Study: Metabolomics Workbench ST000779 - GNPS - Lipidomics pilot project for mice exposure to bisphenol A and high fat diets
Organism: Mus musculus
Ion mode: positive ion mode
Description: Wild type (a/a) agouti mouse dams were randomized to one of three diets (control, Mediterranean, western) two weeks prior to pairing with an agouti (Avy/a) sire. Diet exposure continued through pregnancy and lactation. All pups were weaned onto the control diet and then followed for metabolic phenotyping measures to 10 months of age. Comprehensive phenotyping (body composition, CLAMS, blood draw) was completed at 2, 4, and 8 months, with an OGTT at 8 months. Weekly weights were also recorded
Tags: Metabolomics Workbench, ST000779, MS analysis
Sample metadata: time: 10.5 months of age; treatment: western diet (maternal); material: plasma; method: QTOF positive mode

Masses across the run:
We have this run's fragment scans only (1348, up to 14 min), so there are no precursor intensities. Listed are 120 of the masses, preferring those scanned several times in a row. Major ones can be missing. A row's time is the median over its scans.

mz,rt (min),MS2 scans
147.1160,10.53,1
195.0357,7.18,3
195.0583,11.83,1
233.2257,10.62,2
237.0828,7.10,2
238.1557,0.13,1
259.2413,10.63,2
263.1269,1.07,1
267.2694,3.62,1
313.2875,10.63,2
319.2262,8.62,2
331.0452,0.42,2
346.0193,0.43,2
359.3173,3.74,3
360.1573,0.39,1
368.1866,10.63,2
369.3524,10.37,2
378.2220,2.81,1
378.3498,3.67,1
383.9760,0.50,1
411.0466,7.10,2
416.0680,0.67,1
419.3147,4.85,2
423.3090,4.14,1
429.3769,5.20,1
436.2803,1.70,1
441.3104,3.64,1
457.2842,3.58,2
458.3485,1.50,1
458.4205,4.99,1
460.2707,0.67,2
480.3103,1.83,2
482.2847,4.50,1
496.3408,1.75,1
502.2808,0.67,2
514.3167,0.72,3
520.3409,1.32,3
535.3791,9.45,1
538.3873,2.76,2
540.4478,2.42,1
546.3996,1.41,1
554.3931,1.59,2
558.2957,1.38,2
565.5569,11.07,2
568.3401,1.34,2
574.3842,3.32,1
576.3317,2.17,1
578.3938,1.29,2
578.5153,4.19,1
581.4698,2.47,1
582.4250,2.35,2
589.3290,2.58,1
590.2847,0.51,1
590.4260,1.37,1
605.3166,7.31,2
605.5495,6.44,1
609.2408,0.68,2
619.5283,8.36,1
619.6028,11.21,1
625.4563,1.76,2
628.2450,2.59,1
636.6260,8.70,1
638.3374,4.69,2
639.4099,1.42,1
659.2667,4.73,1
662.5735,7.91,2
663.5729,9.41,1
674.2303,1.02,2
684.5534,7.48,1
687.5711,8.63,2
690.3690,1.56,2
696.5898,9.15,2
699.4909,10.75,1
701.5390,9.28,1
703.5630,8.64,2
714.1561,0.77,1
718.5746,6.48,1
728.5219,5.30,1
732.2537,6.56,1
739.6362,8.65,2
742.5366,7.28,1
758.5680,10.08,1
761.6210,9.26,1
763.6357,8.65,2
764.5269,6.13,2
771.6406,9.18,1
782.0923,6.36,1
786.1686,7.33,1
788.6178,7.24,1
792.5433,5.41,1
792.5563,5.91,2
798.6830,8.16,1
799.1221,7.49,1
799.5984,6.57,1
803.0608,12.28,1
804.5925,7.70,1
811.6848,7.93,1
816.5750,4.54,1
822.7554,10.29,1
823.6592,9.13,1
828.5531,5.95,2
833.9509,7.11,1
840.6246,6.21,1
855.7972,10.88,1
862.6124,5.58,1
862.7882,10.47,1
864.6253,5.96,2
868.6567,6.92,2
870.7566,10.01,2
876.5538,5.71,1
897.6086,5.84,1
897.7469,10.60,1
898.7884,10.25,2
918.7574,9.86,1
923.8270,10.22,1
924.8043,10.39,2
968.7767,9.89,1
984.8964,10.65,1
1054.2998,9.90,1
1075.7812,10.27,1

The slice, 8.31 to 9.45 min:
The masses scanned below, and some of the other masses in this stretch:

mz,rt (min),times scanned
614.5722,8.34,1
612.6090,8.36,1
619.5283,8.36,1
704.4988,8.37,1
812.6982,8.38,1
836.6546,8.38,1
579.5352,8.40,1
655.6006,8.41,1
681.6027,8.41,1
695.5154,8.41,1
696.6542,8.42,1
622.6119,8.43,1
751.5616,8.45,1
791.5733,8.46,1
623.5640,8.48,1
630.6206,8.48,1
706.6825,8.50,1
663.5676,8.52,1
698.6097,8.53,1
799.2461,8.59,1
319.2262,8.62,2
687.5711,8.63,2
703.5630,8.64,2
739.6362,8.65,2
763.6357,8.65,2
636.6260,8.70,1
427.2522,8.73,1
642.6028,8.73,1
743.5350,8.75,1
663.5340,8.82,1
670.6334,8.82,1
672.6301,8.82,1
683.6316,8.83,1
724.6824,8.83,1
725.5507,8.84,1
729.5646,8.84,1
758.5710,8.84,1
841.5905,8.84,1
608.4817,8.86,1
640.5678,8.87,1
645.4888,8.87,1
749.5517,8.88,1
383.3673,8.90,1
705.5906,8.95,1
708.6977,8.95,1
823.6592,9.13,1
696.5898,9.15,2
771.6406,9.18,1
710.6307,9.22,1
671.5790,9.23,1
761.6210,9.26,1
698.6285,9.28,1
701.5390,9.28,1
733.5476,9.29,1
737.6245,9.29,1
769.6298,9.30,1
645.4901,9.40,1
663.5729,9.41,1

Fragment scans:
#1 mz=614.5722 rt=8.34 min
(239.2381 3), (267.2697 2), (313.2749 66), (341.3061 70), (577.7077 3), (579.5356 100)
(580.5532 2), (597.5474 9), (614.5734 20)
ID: diacylglycerol; DG 16:0_18:0; C37H72O5; [M+NH4]+.
Peaks:
- m/z 313.2749 C19H37O3+
- m/z 341.3061 C21H41O3+
- m/z 579.5356 C37H71O4+ (H2O + NH3 lost)
- m/z 597.5474 C37H73O5+ (NH3 lost)
- m/z 614.5734 C37H76NO5+ (precursor)

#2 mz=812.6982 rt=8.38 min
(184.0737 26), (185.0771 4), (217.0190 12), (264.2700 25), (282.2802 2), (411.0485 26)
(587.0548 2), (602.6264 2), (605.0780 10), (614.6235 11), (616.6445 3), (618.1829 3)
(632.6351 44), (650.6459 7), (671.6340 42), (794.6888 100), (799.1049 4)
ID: [M+H]+ of HexCer 42:1;O2, C48H93NO8.
Peaks:
- m/z 264.2700 C18H34N+
- m/z 614.6235 C42H80NO+
- m/z 632.6351 C42H82NO2+
- m/z 650.6459 C42H84NO3+
- m/z 671.6340 C45H83O3+
- m/z 794.6888 C48H92NO7+ (H2O lost)

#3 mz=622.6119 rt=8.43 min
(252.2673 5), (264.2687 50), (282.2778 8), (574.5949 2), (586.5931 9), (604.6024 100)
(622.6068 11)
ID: C40H80NO3+; most likely C40H79NO3 as [M+H]+. No structure assigned.
Peaks:
- m/z 264.2687 C18H34N+
- m/z 586.5931 C40H76NO+ (2 H2O lost)
- m/z 604.6024 C40H78NO2+ (H2O lost)

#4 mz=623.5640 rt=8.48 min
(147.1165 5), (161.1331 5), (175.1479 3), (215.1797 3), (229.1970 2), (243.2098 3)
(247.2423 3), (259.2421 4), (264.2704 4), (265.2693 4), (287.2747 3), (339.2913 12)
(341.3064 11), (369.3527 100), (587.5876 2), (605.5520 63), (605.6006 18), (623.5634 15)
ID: Tentative composition C39H75O5+. Much of the strong signal is not assigned to this ion.

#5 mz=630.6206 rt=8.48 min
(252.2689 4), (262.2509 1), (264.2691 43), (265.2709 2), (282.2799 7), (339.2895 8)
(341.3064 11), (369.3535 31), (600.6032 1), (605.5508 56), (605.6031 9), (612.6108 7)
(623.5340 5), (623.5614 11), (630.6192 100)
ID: Lipid: Cer 18:1;O2/24:1 (C42H81NO3, [M+H-H2O]+).
Peaks:
- m/z 252.2689 C17H34N+
- m/z 264.2691 C18H34N+
- m/z 282.2799 C18H36NO+
- m/z 612.6108 C42H78NO+ (H2O lost)
- m/z 630.6192 C42H80NO2+ (precursor)

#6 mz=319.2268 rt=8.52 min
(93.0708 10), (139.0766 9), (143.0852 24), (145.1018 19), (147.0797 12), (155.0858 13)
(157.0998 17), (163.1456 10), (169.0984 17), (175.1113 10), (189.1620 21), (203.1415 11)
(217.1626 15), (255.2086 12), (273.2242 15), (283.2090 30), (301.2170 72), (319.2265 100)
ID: Composition C20H31O3+; not identified further.

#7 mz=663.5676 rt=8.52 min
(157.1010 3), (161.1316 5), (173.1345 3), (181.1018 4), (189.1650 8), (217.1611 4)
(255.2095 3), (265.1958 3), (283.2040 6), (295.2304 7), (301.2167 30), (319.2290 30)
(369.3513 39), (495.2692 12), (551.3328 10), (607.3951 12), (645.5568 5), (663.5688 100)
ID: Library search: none. Ranked ion formulas (unconfirmed): C40H75N2O5+ 0.89. If right, neutral C40H74N2O5, [M+H]+. Assuming C40H75N2O5+: fragments: 645.5568 C40H73N2O4+, 319.2290 C20H31O3+, 301.2167 C20H29O2+, 283.2040 C15H27N2O3+, 265.1958 C20H25+, 255.2095 C14H27N2O2+, 189.1650 C14H21+, 181.1018 C14H13+, 157.1010 C12H13+. Neutral losses: H2O to 645.5568.

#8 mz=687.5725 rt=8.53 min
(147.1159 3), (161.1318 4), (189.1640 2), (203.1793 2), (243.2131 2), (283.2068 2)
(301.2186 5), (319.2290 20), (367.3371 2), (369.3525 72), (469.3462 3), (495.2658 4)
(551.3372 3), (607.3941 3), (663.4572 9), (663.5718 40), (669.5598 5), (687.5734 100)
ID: C47H75O3+; most likely C47H74O3 as [M+H]+. No structure assigned.
Peaks:
- m/z 301.2186 C20H29O2+
- m/z 319.2290 C20H31O3+
- m/z 369.3525 C27H45+
- m/z 669.5598 C47H73O2+ (H2O lost)
- m/z 687.5734 C47H75O3+ (precursor)

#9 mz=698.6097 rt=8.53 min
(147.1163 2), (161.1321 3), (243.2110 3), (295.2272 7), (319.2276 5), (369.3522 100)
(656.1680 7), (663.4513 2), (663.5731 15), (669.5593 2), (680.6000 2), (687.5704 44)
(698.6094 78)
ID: C45H80NO4+; most likely C45H76O4 as [M+NH4]+. No structure assigned.
Peaks:
- m/z 295.2272 C18H31O3+
- m/z 319.2276 C20H31O3+
- m/z 369.3522 C27H45+
- m/z 663.5731 C45H75O3+ (H2O + NH3 lost)
- m/z 698.6094 C45H80NO4+ (precursor)

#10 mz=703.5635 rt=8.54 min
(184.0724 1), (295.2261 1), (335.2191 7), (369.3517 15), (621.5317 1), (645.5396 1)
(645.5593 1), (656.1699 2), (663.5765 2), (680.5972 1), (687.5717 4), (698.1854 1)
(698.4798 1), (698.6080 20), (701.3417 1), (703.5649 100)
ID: Tentative composition C45H76NaO4+.

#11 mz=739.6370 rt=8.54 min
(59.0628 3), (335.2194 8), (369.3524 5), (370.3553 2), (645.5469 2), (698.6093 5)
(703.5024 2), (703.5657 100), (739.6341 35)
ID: Tentative composition C47H83N2O4+. This ion alone may not settle the call. Much of the strong signal is not assigned to this ion.

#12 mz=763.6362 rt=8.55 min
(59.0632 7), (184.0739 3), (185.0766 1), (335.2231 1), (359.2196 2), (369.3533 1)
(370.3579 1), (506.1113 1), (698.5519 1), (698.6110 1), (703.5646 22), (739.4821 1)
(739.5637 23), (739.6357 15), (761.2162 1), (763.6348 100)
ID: Tentative composition C49H83N2O4+. This ion alone may not settle the call.

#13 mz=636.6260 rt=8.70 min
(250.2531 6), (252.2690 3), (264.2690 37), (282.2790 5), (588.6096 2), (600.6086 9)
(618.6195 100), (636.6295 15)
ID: Tentatively the lipid Cer 41:1;O2 (C41H81NO3, [M+H]+).
Peaks:
- m/z 250.2531 C17H32N+
- m/z 264.2690 C18H34N+
- m/z 282.2790 C18H36NO+
- m/z 600.6086 C41H78NO+ (2 H2O lost)
- m/z 618.6195 C41H80NO2+ (H2O lost)
- m/z 636.6295 C41H82NO3+ (precursor)

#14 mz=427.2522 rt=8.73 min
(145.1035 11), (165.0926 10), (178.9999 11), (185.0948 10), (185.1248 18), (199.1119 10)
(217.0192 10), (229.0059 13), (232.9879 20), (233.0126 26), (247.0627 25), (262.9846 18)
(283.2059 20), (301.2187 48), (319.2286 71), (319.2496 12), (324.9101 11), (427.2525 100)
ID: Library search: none. Formula: undetermined. By mass alone: 165.0926 C10H13O2+.

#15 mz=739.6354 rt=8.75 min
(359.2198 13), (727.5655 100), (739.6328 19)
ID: Tentative composition C47H83N2O4+. This ion alone may not settle the call. Much of the strong signal is not assigned to this ion.

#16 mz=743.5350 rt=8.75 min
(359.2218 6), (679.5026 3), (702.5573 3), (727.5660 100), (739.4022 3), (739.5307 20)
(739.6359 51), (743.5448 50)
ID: Tentative composition C47H76KO4+. This ion alone may not settle the call. Much of the strong signal is not assigned to this ion.

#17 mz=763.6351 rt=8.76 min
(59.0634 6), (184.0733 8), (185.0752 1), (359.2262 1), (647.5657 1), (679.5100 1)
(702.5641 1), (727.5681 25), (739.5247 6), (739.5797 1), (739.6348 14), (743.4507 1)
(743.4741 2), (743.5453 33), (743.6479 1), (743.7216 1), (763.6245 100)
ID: Tentative composition C49H83N2O4+. This ion alone may not settle the call.

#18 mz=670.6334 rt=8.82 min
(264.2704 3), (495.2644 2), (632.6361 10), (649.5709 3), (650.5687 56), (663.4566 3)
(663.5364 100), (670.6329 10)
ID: Reads as inorganic or metal-containing ion.

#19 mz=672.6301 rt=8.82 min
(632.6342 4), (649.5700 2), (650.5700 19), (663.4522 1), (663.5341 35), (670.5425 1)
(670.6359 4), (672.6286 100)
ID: Reads as inorganic or metal-containing ion.

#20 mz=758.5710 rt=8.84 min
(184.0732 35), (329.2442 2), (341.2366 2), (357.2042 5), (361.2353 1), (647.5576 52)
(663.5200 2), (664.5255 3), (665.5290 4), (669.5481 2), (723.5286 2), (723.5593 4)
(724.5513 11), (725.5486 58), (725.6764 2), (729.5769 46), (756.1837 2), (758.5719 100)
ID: [M+H]+ of PC 34:2, C42H80NO8P (rule-based lipid annotation).
Peaks:
- m/z 184.0732 C5H15NO4P+
- m/z 357.2042 C15H34O7P+
- m/z 647.5576 C41H76O3P+
- m/z 665.5290 C40H74O5P+ (C2H7NO3 lost)
- m/z 669.5481 C36H78O8P+ (C6H3N lost)
- m/z 758.5719 C42H81NO8P+ (precursor)

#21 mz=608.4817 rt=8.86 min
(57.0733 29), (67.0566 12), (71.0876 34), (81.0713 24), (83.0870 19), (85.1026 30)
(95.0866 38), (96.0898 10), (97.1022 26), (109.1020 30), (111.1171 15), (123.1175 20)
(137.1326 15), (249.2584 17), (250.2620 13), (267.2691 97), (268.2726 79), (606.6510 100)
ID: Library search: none. Formula: undetermined. By mass alone: 137.1326 C10H17+, 123.1175 C9H15+, 111.1171 C8H15+, 109.1020 C8H13+, 97.1022 C7H13+, 95.0866 C7H11+.

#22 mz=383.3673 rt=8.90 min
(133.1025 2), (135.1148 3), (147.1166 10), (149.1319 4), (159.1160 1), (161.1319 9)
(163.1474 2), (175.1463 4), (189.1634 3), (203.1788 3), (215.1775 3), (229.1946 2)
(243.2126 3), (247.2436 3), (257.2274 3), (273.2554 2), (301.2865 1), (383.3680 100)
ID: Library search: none. Formula: undetermined. By mass alone: 147.1166 C11H15+, 133.1025 C10H13+.

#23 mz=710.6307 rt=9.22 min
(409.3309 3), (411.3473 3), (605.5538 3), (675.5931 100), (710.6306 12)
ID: Tentative composition C43H84NO6+.
Peaks:
- m/z 675.5931 C43H79O5+ (H2O + NH3 lost)
- m/z 710.6306 C43H84NO6+ (precursor)

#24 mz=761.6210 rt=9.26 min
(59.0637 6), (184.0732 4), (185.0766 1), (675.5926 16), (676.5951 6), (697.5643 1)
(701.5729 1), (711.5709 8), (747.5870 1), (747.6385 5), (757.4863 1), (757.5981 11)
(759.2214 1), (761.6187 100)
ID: Tentative composition C49H81N2O4+. This ion alone may not settle the call.

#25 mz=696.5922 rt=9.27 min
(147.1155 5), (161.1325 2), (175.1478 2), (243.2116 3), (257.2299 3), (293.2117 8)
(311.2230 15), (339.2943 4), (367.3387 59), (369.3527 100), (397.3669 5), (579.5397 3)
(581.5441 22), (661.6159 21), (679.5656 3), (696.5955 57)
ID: C45H78NO4+; most likely C45H74O4 as [M+NH4]+. No structure assigned.
Peaks:
- m/z 293.2117 C18H29O3+
- m/z 311.2230 C18H31O4+
- m/z 367.3387 C27H43+
- m/z 369.3527 C27H45+
- m/z 696.5955 C45H78NO4+ (precursor)

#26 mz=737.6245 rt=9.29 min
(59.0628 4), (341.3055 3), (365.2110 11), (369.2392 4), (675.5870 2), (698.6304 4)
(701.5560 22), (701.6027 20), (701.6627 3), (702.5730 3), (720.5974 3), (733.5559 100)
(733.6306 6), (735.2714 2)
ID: Tentative composition C47H81N2O4+. This ion alone may not settle the call.

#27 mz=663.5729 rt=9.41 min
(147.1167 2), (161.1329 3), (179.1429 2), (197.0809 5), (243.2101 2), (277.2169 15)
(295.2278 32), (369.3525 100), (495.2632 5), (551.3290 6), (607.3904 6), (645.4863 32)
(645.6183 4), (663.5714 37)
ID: C45H75O3+; most likely C45H74O3 as [M+H]+. No structure assigned.
Peaks:
- m/z 277.2169 C18H29O2+
- m/z 295.2278 C18H31O3+
- m/z 369.3525 C27H45+
- m/z 663.5714 C45H75O3+ (precursor)
Candidates for C45H74O3 [M+H]+, with the chance of each:
- CCCCCc1oc(CCCCCCC(=O)OC2CCC3(C)C(=CCC4C3CCC3(C)C(C(C)CCCC(C)C)CCC43)C2)c(C)c1C (0.14)
- other (0.86)

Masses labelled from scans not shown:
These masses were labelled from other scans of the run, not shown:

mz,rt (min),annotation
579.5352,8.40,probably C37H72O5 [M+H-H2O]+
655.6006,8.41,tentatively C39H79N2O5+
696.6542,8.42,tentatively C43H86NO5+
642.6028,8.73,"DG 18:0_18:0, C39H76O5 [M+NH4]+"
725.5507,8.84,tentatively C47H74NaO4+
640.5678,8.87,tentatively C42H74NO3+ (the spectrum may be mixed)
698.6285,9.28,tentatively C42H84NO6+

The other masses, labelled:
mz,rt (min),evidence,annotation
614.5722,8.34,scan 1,"DG 16:0_18:0, C37H72O5 [M+NH4]+"
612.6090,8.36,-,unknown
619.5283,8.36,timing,probably [M+Na]+ of the molecule that gives 614.5722 (DG 16:0_18:0)
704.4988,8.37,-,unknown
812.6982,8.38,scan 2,"HexCer 42:1;O2, C48H93NO8 [M+H]+"
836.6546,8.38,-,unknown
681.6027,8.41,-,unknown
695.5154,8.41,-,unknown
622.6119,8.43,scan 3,probably C40H79NO3 [M+H]+
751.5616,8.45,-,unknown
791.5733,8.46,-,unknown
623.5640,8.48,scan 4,tentatively C39H75O5+ (the spectrum may be mixed)
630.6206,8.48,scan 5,"Cer 18:1;O2/24:1, C42H81NO3 [M+H-H2O]+"
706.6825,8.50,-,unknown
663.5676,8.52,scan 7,unknown
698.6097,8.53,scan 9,probably C45H76O4 [M+NH4]+
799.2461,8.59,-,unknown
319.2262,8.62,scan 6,probably C20H31O3+
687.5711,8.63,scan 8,probably C47H74O3 [M+H]+
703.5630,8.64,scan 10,tentatively C45H76NaO4+
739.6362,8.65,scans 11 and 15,tentatively C47H83N2O4+ (the spectrum may be mixed)
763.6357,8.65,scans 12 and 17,tentatively C49H83N2O4+
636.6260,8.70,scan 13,"tentatively Cer 41:1;O2, C41H81NO3 [M+H]+"
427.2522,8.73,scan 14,unknown
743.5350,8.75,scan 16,tentatively C47H76KO4+ (the spectrum may be mixed)
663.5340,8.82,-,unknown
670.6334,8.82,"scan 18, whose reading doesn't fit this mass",unknown
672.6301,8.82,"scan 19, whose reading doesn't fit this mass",unknown
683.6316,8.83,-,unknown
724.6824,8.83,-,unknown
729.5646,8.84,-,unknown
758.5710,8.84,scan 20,"PC 34:2, C42H80NO8P [M+H]+"
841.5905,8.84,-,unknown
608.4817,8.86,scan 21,unknown
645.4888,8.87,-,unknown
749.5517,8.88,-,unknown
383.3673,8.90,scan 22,unknown
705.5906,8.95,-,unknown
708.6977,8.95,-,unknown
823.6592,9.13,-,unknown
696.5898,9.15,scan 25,probably C45H74O4 [M+NH4]+
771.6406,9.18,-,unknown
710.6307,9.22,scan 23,tentatively C43H84NO6+
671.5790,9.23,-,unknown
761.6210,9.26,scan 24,tentatively C49H81N2O4+
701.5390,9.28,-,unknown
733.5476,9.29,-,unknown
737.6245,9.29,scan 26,tentatively C47H81N2O4+
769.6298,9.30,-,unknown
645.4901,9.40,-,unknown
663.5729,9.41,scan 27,probably C45H74O3 [M+H]+

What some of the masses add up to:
- At 8.34 min, 2 masses probably come from one molecule, DG 16:0_18:0 (C37H72O5): 614.5722 [M+NH4]+ and 619.5283 [M+Na]+.